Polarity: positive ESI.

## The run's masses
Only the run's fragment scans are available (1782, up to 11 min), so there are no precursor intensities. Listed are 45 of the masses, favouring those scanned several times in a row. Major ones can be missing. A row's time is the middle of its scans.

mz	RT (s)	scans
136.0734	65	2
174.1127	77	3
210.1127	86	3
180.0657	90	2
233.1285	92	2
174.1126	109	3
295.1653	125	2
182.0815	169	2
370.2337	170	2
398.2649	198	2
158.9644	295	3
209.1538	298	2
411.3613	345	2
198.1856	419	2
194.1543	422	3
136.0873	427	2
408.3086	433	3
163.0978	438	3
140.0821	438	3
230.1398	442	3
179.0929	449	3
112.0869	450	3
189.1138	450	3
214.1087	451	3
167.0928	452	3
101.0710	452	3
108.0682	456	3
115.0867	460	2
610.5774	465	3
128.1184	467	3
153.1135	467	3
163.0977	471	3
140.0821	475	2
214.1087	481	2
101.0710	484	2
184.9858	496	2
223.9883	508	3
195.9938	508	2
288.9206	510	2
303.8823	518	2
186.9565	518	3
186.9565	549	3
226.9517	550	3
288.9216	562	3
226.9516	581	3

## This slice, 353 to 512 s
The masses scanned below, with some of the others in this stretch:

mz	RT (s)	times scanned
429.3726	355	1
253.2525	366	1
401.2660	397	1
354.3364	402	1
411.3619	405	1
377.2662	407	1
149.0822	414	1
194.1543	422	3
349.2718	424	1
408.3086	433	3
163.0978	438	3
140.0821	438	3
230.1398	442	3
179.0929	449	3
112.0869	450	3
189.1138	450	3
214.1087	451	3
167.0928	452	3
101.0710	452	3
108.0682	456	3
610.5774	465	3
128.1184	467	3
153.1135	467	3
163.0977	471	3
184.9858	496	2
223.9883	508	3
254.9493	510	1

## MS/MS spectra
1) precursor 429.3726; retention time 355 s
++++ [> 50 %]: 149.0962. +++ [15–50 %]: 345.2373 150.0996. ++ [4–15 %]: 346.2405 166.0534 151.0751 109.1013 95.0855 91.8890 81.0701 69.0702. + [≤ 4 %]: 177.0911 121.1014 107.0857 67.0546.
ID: The ion is C29H49O2+. Class: Prenol lipids.
Peak formulas, by exact mass: 69.0702: C5H9+; 81.0701: C6H9+; 95.0855: C7H11+; 109.1013: C8H13+; 149.0962: C10H13O+; 151.0751: C9H11O2+
Structure candidates for C29H48O2 [M+H]+, most likely first: CC(=CCCC(C)CCCC1(C)CCc2c(C)c(O)c(C)c(C)c2O1)CCCC(C)C (0.10); Cc1cc(C)c2c(c1C)OC(C)(CCCC(C)CCCC(C)CCCC1(C)CO1)CC2 (in silico) (0.03); none of these (0.87)

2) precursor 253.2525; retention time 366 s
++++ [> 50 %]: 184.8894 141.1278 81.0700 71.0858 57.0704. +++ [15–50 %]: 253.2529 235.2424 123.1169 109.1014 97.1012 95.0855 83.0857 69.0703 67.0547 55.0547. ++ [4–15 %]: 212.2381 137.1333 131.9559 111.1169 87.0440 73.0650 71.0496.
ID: The ion is C17H33O+. Class: Fatty Acyls.
Peak formulas, by exact mass: 55.0547: C4H7+; 57.0704: C4H9+; 67.0547: C5H7+; 69.0703: C5H9+; 71.0496: C4H7O+; 71.0858: C5H11+; 73.0650: C4H9O+; 81.0700: C6H9+; 83.0857: C6H11+; 95.0855: C7H11+; 97.1012: C7H13+; 109.1014: C8H13+; 111.1169: C8H15+; 123.1169: C9H15+; 137.1333: C10H17+; 141.1278: C9H17O+; 235.2424: C17H31+ loss of H2O; 253.2529: precursor

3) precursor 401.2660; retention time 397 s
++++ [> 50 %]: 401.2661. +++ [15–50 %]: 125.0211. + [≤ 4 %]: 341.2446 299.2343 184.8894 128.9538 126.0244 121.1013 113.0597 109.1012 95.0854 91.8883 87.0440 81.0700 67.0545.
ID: Ion C23H38NaO4+, likely [M+Na]+ of C23H38O4; structure open.
Peak formulas, by exact mass: 67.0545: C5H7+; 87.0440: C4H7O2+; 95.0854: C7H11+; 113.0597: C6H9O2+; 121.1013: C9H13+; 125.0211: C4H6NaO3+; 299.2343: C19H32NaO+; 341.2446: C21H34NaO2+ loss of C2H4O2; 401.2661: precursor
Structure candidates for C23H38O4 [M+Na]+, most likely first: Persenone A, CCCCCC=CCC=CCCCCCC=CC(=O)CC(O)COC(C)=O (0.11); CCC=CC=CC=CCCCCCCCCC1(C)CC(C)(CC(=O)O)OO1 (0.08); none of these (0.81)

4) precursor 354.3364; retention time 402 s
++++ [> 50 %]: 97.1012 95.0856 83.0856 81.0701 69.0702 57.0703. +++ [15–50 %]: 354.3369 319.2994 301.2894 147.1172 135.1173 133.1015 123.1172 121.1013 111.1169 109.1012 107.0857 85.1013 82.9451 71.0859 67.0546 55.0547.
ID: The ion is C22H44NO2+.
Peak formulas, by exact mass: 55.0547: C4H7+; 57.0703: C4H9+; 67.0546: C5H7+; 69.0702: C5H9+; 71.0859: C5H11+; 81.0701: C6H9+; 83.0856: C6H11+; 85.1013: C6H13+; 95.0856: C7H11+; 97.1012: C7H13+; 107.0857: C8H11+; 109.1012: C8H13+; 111.1169: C8H15+; 121.1013: C9H13+; 123.1172: C9H15+; 133.1015: C10H13+; 135.1173: C10H15+; 147.1172: C11H15+; 301.2894: C22H37+ loss of 2 H2O + NH3; 319.2994: C22H39O+ loss of H2O + NH3; 354.3369: precursor

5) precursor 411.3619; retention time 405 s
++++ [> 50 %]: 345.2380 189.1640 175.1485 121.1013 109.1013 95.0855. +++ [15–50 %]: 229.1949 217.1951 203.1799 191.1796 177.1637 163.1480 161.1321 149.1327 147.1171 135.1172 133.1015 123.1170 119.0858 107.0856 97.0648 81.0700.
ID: The ion is C29H47O+.
Peak formulas, by exact mass: 81.0700: C6H9+; 95.0855: C7H11+; 97.0648: C6H9O+; 107.0856: C8H11+; 109.1013: C8H13+; 119.0858: C9H11+; 121.1013: C9H13+; 123.1170: C9H15+; 133.1015: C10H13+; 135.1172: C10H15+; 147.1171: C11H15+; 149.1327: C11H17+; 161.1321: C12H17+; 163.1480: C12H19+; 175.1485: C13H19+; 177.1637: C13H21+; 189.1640: C14H21+; 191.1796: C14H23+; 203.1799: C15H23+; 217.1951: C16H25+; 229.1949: C17H25+

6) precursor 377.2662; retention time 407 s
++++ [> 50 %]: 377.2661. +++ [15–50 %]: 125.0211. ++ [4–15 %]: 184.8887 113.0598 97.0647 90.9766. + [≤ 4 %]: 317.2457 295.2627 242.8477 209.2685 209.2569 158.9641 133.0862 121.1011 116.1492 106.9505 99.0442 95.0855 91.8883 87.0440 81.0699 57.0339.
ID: Ion C21H38NaO4+, likely [M+Na]+ of C21H38O4; structure open.
Peak formulas, by exact mass: 57.0339: C3H5O+; 81.0699: C6H9+; 87.0440: C4H7O2+; 95.0855: C7H11+; 97.0647: C6H9O+; 99.0442: C5H7O2+; 113.0598: C6H9O2+; 121.1011: C9H13+; 125.0211: C4H6NaO3+; 295.2627: C19H35O2+ loss of C2H3NaO2; 317.2457: C19H34NaO2+ loss of C2H4O2; 377.2661: precursor
Structure candidates for C21H38O4 [M+Na]+, most likely first: Persenone B, CCCCCCCCCCCCCC=CC(=O)CC(O)COC(C)=O (0.43); none of these (0.57)

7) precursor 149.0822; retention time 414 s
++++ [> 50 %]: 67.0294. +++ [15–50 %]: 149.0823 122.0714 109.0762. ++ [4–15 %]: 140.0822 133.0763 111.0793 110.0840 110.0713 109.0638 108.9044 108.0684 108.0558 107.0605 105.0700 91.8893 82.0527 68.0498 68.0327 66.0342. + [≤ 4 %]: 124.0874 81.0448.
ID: Ion C7H9N4+, likely [M+H]+ of C7H8N4; structure open.
Peak formulas, by exact mass: 66.0342: C4H4N+ loss of C3H5N3; 67.0294: C3H3N2+ loss of C4H6N2; 68.0498: C4H6N+ loss of C3H3N3; 107.0605: C6H7N2+ loss of CH2N2; 108.0558: C5H6N3+ loss of C2H3N; 108.0684: C6H8N2+•; 109.0762: C6H9N2+ loss of CN2; 110.0713: C5H8N3+ loss of C2HN; 122.0714: C6H8N3+ loss of HCN; 149.0823: precursor
Structure candidates for C7H8N4 [M+H]+, most likely first: (2,6-dimethylpyrimidin-4-yl)cyanamide, Cc1cc(NC#N)nc(C)n1 (0.37); (4,6-Dimethylpyrimidin-2-yl)cyanamide, Cc1cc(C)nc(NC#N)n1 (0.14); 5,7-dimethyl-[1,2,4]triazolo[1,5-a]pyrimidine, Cc1cc(C)n2ncnc2n1 (0.10); none of these (0.39)

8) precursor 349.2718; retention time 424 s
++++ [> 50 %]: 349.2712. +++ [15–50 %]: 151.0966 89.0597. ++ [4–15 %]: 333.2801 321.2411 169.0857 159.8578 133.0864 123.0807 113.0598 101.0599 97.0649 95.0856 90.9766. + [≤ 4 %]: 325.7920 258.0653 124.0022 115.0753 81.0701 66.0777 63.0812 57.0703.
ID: The ion is C20H38NaO3+. Another ion of the same compound would help confirm this.

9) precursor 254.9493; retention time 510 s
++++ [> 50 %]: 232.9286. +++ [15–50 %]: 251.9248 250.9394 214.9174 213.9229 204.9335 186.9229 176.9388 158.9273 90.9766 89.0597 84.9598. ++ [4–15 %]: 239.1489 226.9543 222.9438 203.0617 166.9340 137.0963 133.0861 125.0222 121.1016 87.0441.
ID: Likely inorganic or metal-containing ion.

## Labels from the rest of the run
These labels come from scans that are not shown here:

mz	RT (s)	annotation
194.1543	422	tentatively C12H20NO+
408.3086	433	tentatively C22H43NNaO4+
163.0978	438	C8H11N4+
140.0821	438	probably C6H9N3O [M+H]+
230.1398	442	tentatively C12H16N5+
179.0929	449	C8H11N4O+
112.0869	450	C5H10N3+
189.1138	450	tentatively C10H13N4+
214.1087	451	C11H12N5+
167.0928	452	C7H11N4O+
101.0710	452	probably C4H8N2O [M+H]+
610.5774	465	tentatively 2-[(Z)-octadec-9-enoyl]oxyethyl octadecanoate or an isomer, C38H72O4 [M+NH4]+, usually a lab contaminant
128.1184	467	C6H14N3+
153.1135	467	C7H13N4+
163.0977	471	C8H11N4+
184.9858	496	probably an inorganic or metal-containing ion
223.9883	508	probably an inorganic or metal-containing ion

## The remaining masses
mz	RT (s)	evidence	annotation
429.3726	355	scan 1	C29H49O2+
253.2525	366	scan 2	C17H33O+
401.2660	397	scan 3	probably C23H38O4 [M+Na]+
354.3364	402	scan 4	C22H44NO2+
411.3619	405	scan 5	C29H47O+
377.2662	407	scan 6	probably C21H38O4 [M+Na]+
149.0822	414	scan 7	probably C7H8N4 [M+H]+
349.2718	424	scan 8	probably C20H38NaO3+
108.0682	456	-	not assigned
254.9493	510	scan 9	probably an inorganic or metal-containing ion